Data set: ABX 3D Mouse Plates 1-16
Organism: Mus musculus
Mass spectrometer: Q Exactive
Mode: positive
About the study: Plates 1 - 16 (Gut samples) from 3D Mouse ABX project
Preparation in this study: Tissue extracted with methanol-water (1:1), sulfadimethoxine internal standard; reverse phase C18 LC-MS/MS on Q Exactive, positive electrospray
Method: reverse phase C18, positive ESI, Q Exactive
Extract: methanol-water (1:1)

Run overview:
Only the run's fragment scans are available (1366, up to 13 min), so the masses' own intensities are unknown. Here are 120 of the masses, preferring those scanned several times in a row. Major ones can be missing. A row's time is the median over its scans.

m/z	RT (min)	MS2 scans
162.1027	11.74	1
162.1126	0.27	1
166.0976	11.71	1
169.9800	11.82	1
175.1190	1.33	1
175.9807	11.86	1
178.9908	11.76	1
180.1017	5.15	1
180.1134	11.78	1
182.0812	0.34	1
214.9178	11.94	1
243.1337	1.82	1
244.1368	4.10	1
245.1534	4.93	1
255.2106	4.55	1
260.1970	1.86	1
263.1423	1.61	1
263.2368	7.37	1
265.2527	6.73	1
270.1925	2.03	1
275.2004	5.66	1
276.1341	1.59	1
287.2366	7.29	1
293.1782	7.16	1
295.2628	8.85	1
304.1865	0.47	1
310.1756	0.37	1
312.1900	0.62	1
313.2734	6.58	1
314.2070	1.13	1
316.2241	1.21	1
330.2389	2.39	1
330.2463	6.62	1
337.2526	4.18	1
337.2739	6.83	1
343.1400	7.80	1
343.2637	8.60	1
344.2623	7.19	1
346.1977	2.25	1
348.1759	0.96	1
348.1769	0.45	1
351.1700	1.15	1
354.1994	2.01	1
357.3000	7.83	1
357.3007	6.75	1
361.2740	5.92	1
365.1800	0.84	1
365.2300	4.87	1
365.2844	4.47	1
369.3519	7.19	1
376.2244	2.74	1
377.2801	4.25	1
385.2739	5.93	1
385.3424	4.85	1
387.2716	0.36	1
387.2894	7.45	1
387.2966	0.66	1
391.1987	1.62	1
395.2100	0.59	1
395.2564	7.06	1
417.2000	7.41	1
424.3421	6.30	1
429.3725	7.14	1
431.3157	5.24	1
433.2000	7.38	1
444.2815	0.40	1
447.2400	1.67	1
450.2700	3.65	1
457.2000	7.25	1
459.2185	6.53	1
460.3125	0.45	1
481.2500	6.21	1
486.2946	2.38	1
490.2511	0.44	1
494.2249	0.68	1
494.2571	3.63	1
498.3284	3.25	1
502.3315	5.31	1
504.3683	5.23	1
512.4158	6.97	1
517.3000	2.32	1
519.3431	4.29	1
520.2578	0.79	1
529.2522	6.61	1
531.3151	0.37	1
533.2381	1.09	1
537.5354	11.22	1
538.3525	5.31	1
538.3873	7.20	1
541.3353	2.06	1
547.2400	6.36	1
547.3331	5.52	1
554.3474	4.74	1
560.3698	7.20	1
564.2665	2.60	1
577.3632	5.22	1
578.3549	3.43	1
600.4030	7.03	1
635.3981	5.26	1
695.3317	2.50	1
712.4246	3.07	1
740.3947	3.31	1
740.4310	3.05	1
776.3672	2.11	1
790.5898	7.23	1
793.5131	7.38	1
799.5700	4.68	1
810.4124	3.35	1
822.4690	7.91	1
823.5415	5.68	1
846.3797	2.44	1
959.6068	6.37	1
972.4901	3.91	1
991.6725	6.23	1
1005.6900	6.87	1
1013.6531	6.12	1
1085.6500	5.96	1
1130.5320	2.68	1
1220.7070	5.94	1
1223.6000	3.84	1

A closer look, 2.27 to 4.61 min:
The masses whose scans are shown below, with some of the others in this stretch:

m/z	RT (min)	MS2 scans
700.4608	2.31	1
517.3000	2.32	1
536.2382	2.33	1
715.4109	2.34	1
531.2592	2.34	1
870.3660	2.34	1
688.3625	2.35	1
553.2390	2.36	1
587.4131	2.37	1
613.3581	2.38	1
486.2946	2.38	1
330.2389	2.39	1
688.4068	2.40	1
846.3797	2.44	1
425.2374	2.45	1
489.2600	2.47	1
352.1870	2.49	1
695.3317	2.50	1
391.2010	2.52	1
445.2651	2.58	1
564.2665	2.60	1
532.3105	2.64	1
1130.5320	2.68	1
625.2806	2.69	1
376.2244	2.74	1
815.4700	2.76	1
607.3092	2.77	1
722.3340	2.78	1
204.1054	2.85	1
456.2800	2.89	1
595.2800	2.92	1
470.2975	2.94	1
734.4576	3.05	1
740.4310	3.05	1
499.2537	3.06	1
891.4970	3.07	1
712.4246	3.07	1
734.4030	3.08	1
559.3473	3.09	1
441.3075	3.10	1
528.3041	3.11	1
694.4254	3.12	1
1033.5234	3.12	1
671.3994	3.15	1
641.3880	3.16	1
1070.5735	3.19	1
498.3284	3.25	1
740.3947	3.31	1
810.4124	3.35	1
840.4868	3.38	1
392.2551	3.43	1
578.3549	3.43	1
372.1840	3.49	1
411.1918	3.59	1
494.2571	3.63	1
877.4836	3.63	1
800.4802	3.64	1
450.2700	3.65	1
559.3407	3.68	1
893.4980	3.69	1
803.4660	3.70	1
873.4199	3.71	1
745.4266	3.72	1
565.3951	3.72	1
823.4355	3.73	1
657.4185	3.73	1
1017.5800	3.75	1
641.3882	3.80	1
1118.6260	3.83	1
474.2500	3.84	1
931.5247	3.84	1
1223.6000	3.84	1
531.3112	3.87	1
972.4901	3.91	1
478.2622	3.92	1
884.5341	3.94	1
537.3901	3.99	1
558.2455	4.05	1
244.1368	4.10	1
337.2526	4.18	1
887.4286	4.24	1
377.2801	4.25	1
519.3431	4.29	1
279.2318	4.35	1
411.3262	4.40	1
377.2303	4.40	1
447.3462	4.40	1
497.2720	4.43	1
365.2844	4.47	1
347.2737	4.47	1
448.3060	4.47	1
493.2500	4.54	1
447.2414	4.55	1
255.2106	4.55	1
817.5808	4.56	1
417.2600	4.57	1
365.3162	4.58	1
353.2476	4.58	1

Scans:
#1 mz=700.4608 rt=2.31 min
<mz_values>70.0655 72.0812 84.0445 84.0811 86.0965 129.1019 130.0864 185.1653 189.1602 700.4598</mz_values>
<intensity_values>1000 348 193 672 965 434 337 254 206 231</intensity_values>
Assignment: Small ions: 130.0864 C6H12NO2+, 86.0965 C5H12N+, 84.0811 C5H10N+, 84.0445 C4H6NO+, 72.0812 C4H10N+, 70.0655 C4H8N+. Often a marker: 86.0965 (leucine or isoleucine immonium), 84.0811 (lysine or pipecolate immonium), 84.0445 (glutamate or glutamine fragment); isomers are possible. No confident formula. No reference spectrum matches.

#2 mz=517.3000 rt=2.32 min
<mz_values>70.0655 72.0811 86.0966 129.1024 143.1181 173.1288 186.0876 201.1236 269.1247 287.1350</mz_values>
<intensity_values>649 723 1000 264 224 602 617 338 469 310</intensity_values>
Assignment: C22H41N6O8+; most likely C22H40N6O8 as [M+H]+. No structure assigned. This scan alone may not settle the call.
Annotated peaks: m/z 70.0655 C4H8N+ | m/z 72.0811 C4H10N+ | m/z 86.0966 C5H12N+ | m/z 143.1181 C7H15N2O+ | m/z 173.1288 C8H17N2O2+ | m/z 186.0876 C7H12N3O3+ | m/z 201.1236 C9H17N2O3+ | m/z 269.1247 C11H17N4O4+ | m/z 287.1350 C11H19N4O5+

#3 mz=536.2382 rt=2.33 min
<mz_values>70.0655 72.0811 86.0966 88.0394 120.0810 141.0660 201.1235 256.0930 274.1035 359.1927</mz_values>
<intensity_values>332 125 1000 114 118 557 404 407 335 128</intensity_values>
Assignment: C21H38N5O9S+; most likely C21H37N5O9S as [M+H]+. No structure assigned.
Annotated peaks: m/z 70.0655 C4H8N+ | m/z 72.0811 C4H10N+ | m/z 86.0966 C5H12N+ | m/z 88.0394 C3H6NO2+ | m/z 120.0810 C8H10N+ | m/z 141.0660 C6H9N2O2+ | m/z 201.1235 C9H17N2O3+ | m/z 256.0930 C10H14N3O5+ | m/z 274.1035 C10H16N3O6+ | m/z 359.1927 C15H27N4O6+
Candidates for C21H37N5O9S [M+H]+, with the chance of each: CCC(C)C(NC(=O)C(CC(=O)O)NC(=O)C(NC(=O)CN)C(C)O)C(=O)NC(CCSC)C(=O)O (in silico), p=0.16 | not listed, p=0.84

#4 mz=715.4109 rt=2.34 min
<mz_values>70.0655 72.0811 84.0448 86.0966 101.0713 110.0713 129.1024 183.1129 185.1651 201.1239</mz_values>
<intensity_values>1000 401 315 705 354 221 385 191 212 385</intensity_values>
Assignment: Best ion formula, uncertain: C30H55N10O10+. This scan alone may not settle the call.
Annotated peaks: m/z 70.0655 C4H8N+ | m/z 72.0811 C4H10N+ | m/z 84.0448 C4H6NO+ | m/z 86.0966 C5H12N+ | m/z 101.0713 C4H9N2O+ | m/z 110.0713 C5H8N3+ | m/z 183.1129 C9H15N2O2+ | m/z 185.1651 C10H21N2O+ | m/z 201.1239 C9H17N2O3+

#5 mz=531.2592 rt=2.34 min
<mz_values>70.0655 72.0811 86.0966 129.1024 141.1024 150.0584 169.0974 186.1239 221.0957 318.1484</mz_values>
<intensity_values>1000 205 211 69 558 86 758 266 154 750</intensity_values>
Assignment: Best ion formula, uncertain: C22H39N6O7S+.
Annotated peaks: m/z 70.0655 C4H8N+ | m/z 72.0811 C4H10N+ | m/z 86.0966 C5H12N+ | m/z 141.1024 C7H13N2O+ | m/z 150.0584 C5H12NO2S+ | m/z 169.0974 C8H13N2O2+ | m/z 186.1239 C8H16N3O2+
Candidates for C22H38N6O7S [M+H]+, with the chance of each: CSCCC(NC(=O)C(C)NC(=O)C1CCCN1C(=O)C(NC(=O)C(N)CC(N)=O)C(C)C)C(=O)O (in silico), p=0.17 | not listed, p=0.83

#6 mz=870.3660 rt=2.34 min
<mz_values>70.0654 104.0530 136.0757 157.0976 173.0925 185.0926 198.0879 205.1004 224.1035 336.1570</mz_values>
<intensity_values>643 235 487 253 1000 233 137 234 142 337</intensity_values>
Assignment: Small ions: 173.0925 C7H13N2O3+, 157.0976 C7H13N2O2+, 136.0757 C8H10NO+, 70.0654 C4H8N+. Often a marker: 136.0757 (tyrosine immonium), 70.0654 (proline immonium); isomers are possible. No confident formula. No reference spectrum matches.

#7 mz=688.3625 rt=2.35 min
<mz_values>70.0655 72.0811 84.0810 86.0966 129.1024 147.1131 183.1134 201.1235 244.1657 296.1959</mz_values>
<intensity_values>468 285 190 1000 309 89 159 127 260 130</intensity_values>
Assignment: Small ions: 147.1131 C6H15N2O2+, 86.0966 C5H12N+, 84.0810 C5H10N+, 72.0811 C4H10N+, 70.0655 C4H8N+. Often a marker: 86.0966 (leucine or isoleucine immonium), 84.0810 (lysine or pipecolate immonium), 70.0655 (proline immonium); isomers are possible. No confident formula. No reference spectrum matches.

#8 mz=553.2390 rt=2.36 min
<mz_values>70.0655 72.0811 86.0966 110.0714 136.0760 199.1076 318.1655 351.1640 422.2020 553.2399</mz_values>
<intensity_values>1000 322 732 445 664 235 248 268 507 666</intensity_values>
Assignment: Small ions: 136.0760 C8H10NO+, 110.0714 C5H8N3+, 86.0966 C5H12N+, 72.0811 C4H10N+, 70.0655 C4H8N+. Often a marker: 136.0760 (tyrosine immonium), 110.0714 (histidine immonium), 86.0966 (leucine or isoleucine immonium); isomers are possible. No confident formula. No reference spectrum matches.

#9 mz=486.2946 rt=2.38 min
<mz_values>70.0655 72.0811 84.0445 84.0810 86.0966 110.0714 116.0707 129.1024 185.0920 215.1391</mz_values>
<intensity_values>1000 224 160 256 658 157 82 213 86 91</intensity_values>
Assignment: C22H40N5O7+; most likely C22H39N5O7 as [M+H]+. No structure assigned.
Annotated peaks: m/z 70.0655 C4H8N+ | m/z 72.0811 C4H10N+ | m/z 84.0445 C4H6NO+ | m/z 84.0810 C5H10N+ | m/z 86.0966 C5H12N+ | m/z 110.0714 C5H8N3+ | m/z 116.0707 C5H10NO2+ | m/z 185.0920 C8H13N2O3+ | m/z 215.1391 C10H19N2O3+

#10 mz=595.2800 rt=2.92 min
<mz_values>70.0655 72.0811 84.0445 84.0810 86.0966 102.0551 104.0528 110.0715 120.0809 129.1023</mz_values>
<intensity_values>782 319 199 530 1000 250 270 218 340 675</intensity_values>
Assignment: Small ions: 120.0809 C8H10N+, 110.0715 C5H8N3+, 102.0551 C4H8NO2+, 86.0966 C5H12N+, 84.0810 C5H10N+, 84.0445 C4H6NO+, 72.0811 C4H10N+, 70.0655 C4H8N+. Often a marker: 120.0809 (phenylalanine immonium), 110.0715 (histidine immonium), 86.0966 (leucine or isoleucine immonium); isomers are possible. Candidate ion formulas, none certain: C28H43N4O8S+, score 0.16. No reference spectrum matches.

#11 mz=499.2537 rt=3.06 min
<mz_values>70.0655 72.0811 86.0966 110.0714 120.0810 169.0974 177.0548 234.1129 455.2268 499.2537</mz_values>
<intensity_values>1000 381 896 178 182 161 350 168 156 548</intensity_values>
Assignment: C24H36N4NaO6+; most likely C24H36N4O6 as [M+Na]+. No structure assigned. This scan alone may not settle the call.
Annotated peaks: m/z 70.0655 C4H8N+ | m/z 72.0811 C4H10N+ | m/z 86.0966 C5H12N+ | m/z 110.0714 C5H8N3+ | m/z 120.0810 C8H10N+ | m/z 169.0974 C8H13N2O2+ | m/z 177.0548 C10H9O3+ | m/z 234.1129 C13H16NO3+ | m/z 455.2268 C22H32N4NaO5+ (C2H4O lost) | m/z 499.2537 C24H36N4NaO6+ (precursor)
Candidates for C24H36N4O6 [M+Na]+, with the chance of each: CCC(C)C(N)C(=O)NC(C(=O)NC(Cc1ccccc1)C(=O)N1CCCC1C(=O)O)C(C)O (in silico), p=0.08 | CCC(C)C(NC(=O)C(N)C(C)O)C(=O)NC(Cc1ccccc1)C(=O)N1CCCC1C(=O)O (in silico), p=0.03 | not listed, p=0.89

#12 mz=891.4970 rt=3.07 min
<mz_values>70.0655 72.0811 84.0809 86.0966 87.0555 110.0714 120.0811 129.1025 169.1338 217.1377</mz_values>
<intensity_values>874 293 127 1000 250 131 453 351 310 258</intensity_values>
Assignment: Small ions: 169.1338 C9H17N2O+, 120.0811 C8H10N+, 110.0714 C5H8N3+, 87.0555 C3H7N2O+, 86.0966 C5H12N+, 84.0809 C5H10N+, 72.0811 C4H10N+, 70.0655 C4H8N+. Often a marker: 120.0811 (phenylalanine immonium), 86.0966 (leucine or isoleucine immonium), 70.0655 (proline immonium); isomers are possible. No confident formula. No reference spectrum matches.

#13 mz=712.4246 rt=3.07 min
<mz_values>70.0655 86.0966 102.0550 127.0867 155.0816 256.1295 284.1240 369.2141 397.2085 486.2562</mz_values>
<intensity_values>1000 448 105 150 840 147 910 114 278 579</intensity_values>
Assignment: C33H58N7O10+; most likely C33H57N7O10 as [M+H]+. No structure assigned.
Annotated peaks: m/z 70.0655 C4H8N+ | m/z 86.0966 C5H12N+ | m/z 102.0550 C4H8NO2+ | m/z 127.0867 C6H11N2O+ | m/z 155.0816 C7H11N2O2+ | m/z 256.1295 C11H18N3O4+ | m/z 284.1240 C12H18N3O5+ | m/z 369.2141 C17H29N4O5+ | m/z 486.2562 C21H36N5O8+

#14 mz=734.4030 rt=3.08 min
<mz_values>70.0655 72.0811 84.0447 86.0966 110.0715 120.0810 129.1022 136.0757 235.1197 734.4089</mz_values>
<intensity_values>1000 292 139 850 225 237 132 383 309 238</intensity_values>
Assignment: C33H57N7NaO10+; most likely C33H57N7O10 as [M+Na]+. No structure assigned. This ion alone may not settle the call.
Annotated peaks: m/z 70.0655 C4H8N+ | m/z 72.0811 C4H10N+ | m/z 84.0447 C4H6NO+ | m/z 86.0966 C5H12N+ | m/z 110.0715 C5H8N3+ | m/z 120.0810 C8H10N+ | m/z 136.0757 C8H10NO+ | m/z 235.1197 C11H15N4O2+ | m/z 734.4089 C33H57N7NaO10+ (precursor)

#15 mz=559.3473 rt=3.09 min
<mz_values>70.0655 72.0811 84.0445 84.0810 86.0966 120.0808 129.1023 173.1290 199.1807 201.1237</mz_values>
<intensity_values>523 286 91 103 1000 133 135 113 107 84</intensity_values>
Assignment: C25H47N6O8+; most likely C25H46N6O8 as [M+H]+. No structure assigned. This scan alone may not settle the call.
Annotated peaks: m/z 70.0655 C4H8N+ | m/z 72.0811 C4H10N+ | m/z 84.0445 C4H6NO+ | m/z 84.0810 C5H10N+ | m/z 86.0966 C5H12N+ | m/z 120.0808 C8H10N+ | m/z 173.1290 C8H17N2O2+ | m/z 199.1807 C11H23N2O+ | m/z 201.1237 C9H17N2O3+

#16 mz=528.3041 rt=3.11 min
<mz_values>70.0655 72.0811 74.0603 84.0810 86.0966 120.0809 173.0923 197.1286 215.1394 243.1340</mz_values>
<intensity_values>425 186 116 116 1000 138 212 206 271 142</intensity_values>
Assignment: C24H42N5O8+; most likely C24H41N5O8 as [M+H]+. No structure assigned. Likely class: Polypeptides. This scan alone may not settle the call.
Annotated peaks: m/z 70.0655 C4H8N+ | m/z 72.0811 C4H10N+ | m/z 74.0603 C3H8NO+ | m/z 84.0810 C5H10N+ | m/z 86.0966 C5H12N+ | m/z 120.0809 C8H10N+ | m/z 173.0923 C7H13N2O3+ | m/z 197.1286 C10H17N2O2+ | m/z 215.1394 C10H19N2O3+ | m/z 243.1340 C11H19N2O4+

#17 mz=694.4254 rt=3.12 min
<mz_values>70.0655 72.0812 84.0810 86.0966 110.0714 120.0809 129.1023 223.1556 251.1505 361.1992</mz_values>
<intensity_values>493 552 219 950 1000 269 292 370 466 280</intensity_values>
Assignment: C32H56N9O8+; most likely C32H55N9O8 as [M+H]+. No structure assigned.
Annotated peaks: m/z 70.0655 C4H8N+ | m/z 72.0812 C4H10N+ | m/z 84.0810 C5H10N+ | m/z 86.0966 C5H12N+ | m/z 110.0714 C5H8N3+ | m/z 120.0809 C8H10N+ | m/z 223.1556 C11H19N4O+ | m/z 251.1505 C12H19N4O2+ | m/z 361.1992 C17H25N6O3+

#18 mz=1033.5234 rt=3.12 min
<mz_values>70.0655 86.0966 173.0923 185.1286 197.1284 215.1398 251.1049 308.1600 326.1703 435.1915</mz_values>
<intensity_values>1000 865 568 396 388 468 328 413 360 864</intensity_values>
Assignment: Small ions: 173.0923 C7H13N2O3+, 86.0966 C5H12N+, 70.0655 C4H8N+. Often a marker: 86.0966 (leucine or isoleucine immonium), 70.0655 (proline immonium); isomers are possible. No confident formula. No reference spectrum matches.

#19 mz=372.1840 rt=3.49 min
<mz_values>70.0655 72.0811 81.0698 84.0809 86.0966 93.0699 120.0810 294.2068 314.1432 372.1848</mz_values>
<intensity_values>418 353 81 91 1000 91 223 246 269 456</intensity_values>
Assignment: Candidate ion formulas, none certain: C18H30NO5S+, score 0.81; C21H27ClN3O+, score 0.13. If C18H30NO5S+: fragment formulas: 314.1432 C15H24NO4S+, 294.2068 C17H28NO3+, 120.0810 C8H10N+, 93.0699 C7H9+, 86.0966 C5H12N+, 84.0809 C5H10N+, 81.0698 C6H9+, 72.0811 C4H10N+, 70.0655 C4H8N+. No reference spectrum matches.

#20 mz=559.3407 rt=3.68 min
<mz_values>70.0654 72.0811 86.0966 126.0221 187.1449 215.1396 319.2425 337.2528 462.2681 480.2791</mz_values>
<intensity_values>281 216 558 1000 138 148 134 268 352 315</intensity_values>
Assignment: Small ions: 86.0966 C5H12N+, 72.0811 C4H10N+, 70.0654 C4H8N+. Often a marker: 86.0966 (leucine or isoleucine immonium), 70.0654 (proline immonium); isomers are possible. Candidate ion formulas, none certain: C28H51N2O7S+, score 0.15. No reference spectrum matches.

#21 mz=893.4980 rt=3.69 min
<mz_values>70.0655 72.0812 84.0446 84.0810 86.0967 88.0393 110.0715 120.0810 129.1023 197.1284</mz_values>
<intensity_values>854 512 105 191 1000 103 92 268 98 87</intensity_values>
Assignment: Small ions: 120.0810 C8H10N+, 110.0715 C5H8N3+, 88.0393 C3H6NO2+, 86.0967 C5H12N+, 84.0810 C5H10N+, 84.0446 C4H6NO+, 72.0812 C4H10N+, 70.0655 C4H8N+. Often a marker: 120.0810 (phenylalanine immonium), 86.0967 (leucine or isoleucine immonium), 84.0810 (lysine or pipecolate immonium); isomers are possible. No confident formula. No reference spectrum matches.

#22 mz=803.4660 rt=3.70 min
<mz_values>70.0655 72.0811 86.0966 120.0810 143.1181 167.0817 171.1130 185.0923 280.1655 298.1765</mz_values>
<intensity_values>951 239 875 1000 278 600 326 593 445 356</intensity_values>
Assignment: Best ion formula, uncertain: C39H63N8O10+.
Annotated peaks: m/z 70.0655 C4H8N+ | m/z 72.0811 C4H10N+ | m/z 86.0966 C5H12N+ | m/z 120.0810 C8H10N+ | m/z 143.1181 C7H15N2O+ | m/z 167.0817 C8H11N2O2+ | m/z 171.1130 C8H15N2O2+ | m/z 185.0923 C8H13N2O3+ | m/z 280.1655 C14H22N3O3+ | m/z 298.1765 C14H24N3O4+

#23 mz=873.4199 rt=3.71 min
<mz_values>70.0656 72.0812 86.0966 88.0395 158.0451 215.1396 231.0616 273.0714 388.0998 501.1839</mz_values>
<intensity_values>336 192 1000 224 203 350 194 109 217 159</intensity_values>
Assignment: Small ions: 158.0451 C6H8NO4+, 88.0395 C3H6NO2+, 86.0966 C5H12N+, 72.0812 C4H10N+, 70.0656 C4H8N+. Often a marker: 86.0966 (leucine or isoleucine immonium), 70.0656 (proline immonium); isomers are possible. No confident formula. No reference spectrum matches.

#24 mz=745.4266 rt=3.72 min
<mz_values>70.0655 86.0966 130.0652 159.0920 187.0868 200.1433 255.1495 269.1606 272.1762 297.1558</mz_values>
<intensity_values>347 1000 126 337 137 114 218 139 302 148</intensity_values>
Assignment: Best ion formula, uncertain: C36H57N8O9+.
Annotated peaks: m/z 70.0655 C4H8N+ | m/z 86.0966 C5H12N+ | m/z 130.0652 C9H8N+ | m/z 159.0920 C10H11N2+ | m/z 187.0868 C11H11N2O+ | m/z 200.1433 C14H18N+ | m/z 255.1495 C16H19N2O+ | m/z 272.1762 C16H22N3O+

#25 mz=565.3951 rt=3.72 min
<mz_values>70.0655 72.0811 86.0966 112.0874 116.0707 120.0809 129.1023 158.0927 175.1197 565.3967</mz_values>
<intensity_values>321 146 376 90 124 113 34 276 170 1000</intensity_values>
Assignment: Tentatively Arg-CA, CC(CCC(=O)NC(CCCNC(=N)N)C(=O)O)C1CCC2C3C(O)CC4CC(O)CCC4(C)C3CC(O)C12C or a related isomer (C30H52N4O6, [M+H]+). Likely class: Steroids and steroid derivatives.
Annotated peaks: m/z 70.0655 C4H8N+ | m/z 72.0811 C4H10N+ | m/z 86.0966 C5H12N+ | m/z 112.0874 C5H10N3+ | m/z 116.0707 C5H10NO2+ | m/z 120.0809 C8H10N+ | m/z 158.0927 C6H12N3O2+ | m/z 175.1197 C6H15N4O2+ | m/z 565.3967 C30H53N4O6+ (precursor)

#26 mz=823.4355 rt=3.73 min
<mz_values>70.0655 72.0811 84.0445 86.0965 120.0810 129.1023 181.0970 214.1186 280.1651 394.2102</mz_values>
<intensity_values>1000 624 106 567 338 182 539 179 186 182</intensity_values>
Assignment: C41H59N8O10+; most likely C41H58N8O10 as [M+H]+. No structure assigned. This scan alone may not settle the call.
Annotated peaks: m/z 70.0655 C4H8N+ | m/z 72.0811 C4H10N+ | m/z 84.0445 C4H6NO+ | m/z 86.0965 C5H12N+ | m/z 120.0810 C8H10N+ | m/z 181.0970 C9H13N2O2+ | m/z 214.1186 C9H16N3O3+ | m/z 280.1651 C14H22N3O3+

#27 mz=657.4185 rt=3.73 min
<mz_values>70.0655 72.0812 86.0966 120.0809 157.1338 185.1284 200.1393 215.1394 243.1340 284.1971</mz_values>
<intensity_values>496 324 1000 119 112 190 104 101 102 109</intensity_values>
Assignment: Best ion formula, uncertain: C31H57N6O9+. This ion alone may not settle the call.
Annotated peaks: m/z 70.0655 C4H8N+ | m/z 72.0812 C4H10N+ | m/z 86.0966 C5H12N+ | m/z 120.0809 C8H10N+ | m/z 157.1338 C8H17N2O+ | m/z 185.1284 C9H17N2O2+ | m/z 200.1393 C9H18N3O2+ | m/z 215.1394 C10H19N2O3+ | m/z 243.1340 C11H19N2O4+ | m/z 284.1971 C14H26N3O3+

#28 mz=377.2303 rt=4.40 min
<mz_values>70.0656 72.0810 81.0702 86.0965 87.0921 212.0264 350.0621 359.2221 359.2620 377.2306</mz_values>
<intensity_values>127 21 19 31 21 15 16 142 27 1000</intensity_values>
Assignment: Small ions: 87.0921 C4H11N2+, 86.0965 C5H12N+, 81.0702 C6H9+, 72.0810 C4H10N+, 70.0656 C4H8N+. Often a marker: 86.0965 (leucine or isoleucine immonium), 70.0656 (proline immonium); isomers are possible. No confident formula. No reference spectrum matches.

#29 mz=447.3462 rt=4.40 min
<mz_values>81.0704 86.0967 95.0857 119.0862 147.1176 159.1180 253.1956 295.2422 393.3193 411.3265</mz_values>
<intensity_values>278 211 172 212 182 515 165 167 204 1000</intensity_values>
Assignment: Neutral losses: 2 H2O to 411.3265. Small ions: 147.1176 C11H15+, 119.0862 C9H11+, 95.0857 C7H11+, 86.0967 C5H12N+, 81.0704 C6H9+. Often a marker: 86.0967 (leucine or isoleucine immonium); isomers are possible. No confident formula. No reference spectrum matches.

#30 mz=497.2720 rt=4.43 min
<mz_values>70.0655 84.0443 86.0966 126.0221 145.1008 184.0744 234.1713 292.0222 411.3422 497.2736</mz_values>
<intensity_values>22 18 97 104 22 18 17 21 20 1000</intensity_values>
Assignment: Best ion formula, uncertain: C22H37N6O7+. The call may need more than this one scan.
Annotated peaks: m/z 70.0655 C4H8N+ | m/z 84.0443 C4H6NO+ | m/z 86.0966 C5H12N+ | m/z 145.1008 C11H13+ | m/z 497.2736 C22H37N6O7+ (precursor)
Candidates for C22H36N6O7 [M+H]+, with the chance of each: CCC(C)C(NC(=O)C1CCCN1C(=O)CN)C(=O)N1CCCC1C(=O)NC(CC(N)=O)C(=O)O, p=0.10 | not listed, p=0.90

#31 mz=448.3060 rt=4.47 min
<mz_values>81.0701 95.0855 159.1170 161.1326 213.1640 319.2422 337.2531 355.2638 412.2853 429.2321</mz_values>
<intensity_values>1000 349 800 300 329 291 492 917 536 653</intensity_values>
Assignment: Composition C26H42NO5+; not identified further. Likely class: Steroids and steroid derivatives.
Annotated peaks: m/z 81.0701 C6H9+ | m/z 95.0855 C7H11+ | m/z 159.1170 C12H15+ | m/z 161.1326 C12H17+ | m/z 213.1640 C16H21+ | m/z 319.2422 C24H31+ | m/z 337.2531 C24H33O+ | m/z 355.2638 C24H35O2+ (C2H7NO3 lost) | m/z 412.2853 C26H38NO3+ (2 H2O lost)

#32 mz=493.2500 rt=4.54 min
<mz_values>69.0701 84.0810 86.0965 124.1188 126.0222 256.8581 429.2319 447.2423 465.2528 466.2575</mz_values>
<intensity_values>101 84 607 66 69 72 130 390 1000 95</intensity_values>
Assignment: Small ions: 86.0965 C5H12N+, 84.0810 C5H10N+, 69.0701 C5H9+. Often a marker: 86.0965 (leucine or isoleucine immonium); isomers are possible. Candidate ion formulas, none certain: C32H33N2O3+, score 0.40. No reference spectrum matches.

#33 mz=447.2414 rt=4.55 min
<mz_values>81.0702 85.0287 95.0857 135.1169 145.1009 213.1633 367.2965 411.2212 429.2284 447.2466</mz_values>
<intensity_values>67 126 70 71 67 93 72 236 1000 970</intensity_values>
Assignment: Neutral losses: 2 H2O to 411.2212. Small ions: 145.1009 C11H13+, 135.1169 C10H15+, 95.0857 C7H11+, 85.0287 C4H5O2+, 81.0702 C6H9+. No confident formula. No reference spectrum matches.

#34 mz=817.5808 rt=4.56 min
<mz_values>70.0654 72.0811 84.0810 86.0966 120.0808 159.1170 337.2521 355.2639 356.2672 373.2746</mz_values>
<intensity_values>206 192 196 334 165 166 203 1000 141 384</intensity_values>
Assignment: Small ions: 159.1170 C12H15+, 120.0808 C8H10N+, 86.0966 C5H12N+, 84.0810 C5H10N+, 72.0811 C4H10N+, 70.0654 C4H8N+. Often a marker: 120.0808 (phenylalanine immonium), 86.0966 (leucine or isoleucine immonium), 84.0810 (lysine or pipecolate immonium); isomers are possible. No confident formula. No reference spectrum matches.

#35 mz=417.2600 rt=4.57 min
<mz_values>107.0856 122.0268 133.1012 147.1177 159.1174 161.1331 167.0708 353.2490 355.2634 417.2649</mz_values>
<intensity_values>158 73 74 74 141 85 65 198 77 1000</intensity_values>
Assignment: Small ions: 167.0708 C9H11O3+, 161.1331 C12H17+, 159.1174 C12H15+, 147.1177 C11H15+, 133.1012 C10H13+, 107.0856 C8H11+. No confident formula. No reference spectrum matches.

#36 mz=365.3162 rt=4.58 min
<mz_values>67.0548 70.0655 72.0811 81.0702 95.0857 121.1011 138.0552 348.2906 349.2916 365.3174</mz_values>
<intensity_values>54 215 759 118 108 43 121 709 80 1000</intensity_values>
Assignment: Tentatively the lipid FA 18:3;O amide of putrescine (C22H40N2O2, [M+H]+).
Annotated peaks: m/z 67.0548 C5H7+ | m/z 70.0655 C4H8N+ | m/z 72.0811 C4H10N+ | m/z 81.0702 C6H9+ | m/z 95.0857 C7H11+ | m/z 121.1011 C9H13+ | m/z 138.0552 C7H8NO2+ | m/z 348.2906 C22H38NO2+ (NH3 lost) | m/z 365.3174 C22H41N2O2+ (precursor)

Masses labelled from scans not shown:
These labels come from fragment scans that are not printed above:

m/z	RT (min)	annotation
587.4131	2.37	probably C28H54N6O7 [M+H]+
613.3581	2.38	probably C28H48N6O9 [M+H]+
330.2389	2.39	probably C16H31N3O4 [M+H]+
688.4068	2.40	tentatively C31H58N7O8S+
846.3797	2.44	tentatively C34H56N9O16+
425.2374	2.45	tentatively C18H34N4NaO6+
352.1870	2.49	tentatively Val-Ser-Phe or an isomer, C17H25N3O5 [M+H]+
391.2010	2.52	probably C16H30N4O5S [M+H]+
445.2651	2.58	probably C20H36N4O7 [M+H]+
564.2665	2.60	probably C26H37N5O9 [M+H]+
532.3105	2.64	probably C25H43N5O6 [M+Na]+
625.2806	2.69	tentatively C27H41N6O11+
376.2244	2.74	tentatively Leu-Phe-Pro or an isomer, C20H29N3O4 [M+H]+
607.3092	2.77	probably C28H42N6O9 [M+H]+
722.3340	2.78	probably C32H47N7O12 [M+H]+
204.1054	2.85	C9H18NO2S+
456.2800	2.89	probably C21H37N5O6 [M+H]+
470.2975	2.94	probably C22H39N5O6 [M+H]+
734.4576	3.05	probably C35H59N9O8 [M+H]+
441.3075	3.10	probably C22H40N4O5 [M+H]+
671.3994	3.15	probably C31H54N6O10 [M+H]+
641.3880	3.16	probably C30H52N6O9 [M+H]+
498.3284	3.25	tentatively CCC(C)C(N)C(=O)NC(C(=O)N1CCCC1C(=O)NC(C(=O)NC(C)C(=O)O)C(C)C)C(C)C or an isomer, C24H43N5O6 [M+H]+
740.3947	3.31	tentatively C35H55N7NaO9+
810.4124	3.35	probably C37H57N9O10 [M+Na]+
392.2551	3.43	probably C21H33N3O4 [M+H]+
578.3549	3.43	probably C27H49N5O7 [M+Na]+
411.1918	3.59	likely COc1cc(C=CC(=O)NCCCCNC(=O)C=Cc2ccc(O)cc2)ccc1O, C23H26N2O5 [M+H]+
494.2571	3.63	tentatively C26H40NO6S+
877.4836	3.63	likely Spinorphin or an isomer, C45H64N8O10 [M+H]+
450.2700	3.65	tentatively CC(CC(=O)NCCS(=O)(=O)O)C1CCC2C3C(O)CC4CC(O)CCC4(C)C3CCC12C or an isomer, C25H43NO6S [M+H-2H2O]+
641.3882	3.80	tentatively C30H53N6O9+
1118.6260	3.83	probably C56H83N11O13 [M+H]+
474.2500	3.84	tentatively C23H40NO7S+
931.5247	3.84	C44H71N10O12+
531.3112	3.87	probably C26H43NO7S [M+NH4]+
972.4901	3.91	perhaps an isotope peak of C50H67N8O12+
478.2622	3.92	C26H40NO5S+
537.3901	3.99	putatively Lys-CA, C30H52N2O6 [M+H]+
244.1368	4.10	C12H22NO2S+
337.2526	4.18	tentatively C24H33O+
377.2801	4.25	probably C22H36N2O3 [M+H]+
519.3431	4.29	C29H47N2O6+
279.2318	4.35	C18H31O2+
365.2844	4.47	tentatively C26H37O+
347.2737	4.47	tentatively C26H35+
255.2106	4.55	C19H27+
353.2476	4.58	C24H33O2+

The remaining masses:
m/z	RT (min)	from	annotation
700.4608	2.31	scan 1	unknown
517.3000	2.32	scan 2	probably C22H40N6O8 [M+H]+
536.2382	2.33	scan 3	probably C21H37N5O9S [M+H]+
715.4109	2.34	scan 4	tentatively C30H55N10O10+
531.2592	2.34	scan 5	tentatively C22H39N6O7S+
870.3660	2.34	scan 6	unknown
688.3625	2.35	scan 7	unknown
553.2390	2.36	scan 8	unknown
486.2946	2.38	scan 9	probably C22H39N5O7 [M+H]+
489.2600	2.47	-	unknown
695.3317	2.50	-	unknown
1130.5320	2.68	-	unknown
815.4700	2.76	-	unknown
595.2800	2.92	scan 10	unknown
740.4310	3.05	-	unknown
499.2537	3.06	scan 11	probably C24H36N4O6 [M+Na]+
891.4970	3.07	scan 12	unknown
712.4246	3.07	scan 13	probably C33H57N7O10 [M+H]+
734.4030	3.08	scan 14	probably C33H57N7O10 [M+Na]+
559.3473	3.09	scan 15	probably C25H46N6O8 [M+H]+
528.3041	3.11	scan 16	probably C24H41N5O8 [M+H]+
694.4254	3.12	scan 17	probably C32H55N9O8 [M+H]+
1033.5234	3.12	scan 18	unknown
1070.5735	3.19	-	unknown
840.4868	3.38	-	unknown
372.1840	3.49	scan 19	unknown
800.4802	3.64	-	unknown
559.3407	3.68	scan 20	unknown
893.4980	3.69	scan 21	unknown
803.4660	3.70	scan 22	tentatively C39H63N8O10+
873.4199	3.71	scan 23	unknown
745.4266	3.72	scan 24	tentatively C36H57N8O9+
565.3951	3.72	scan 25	tentatively Arg-CA or an isomer, C30H52N4O6 [M+H]+
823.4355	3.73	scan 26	probably C41H58N8O10 [M+H]+
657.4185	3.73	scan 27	tentatively C31H57N6O9+
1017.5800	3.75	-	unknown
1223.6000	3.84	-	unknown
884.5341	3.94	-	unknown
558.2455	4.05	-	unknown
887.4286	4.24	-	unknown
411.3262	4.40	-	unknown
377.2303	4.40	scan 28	unknown
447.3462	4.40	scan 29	unknown
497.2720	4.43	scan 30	tentatively C22H37N6O7+
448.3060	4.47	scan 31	C26H42NO5+
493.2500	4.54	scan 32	unknown
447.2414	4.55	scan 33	unknown
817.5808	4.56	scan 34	unknown
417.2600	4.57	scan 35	unknown
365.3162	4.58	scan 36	tentatively FA 18:3;O amide of putrescine, C22H40N2O2 [M+H]+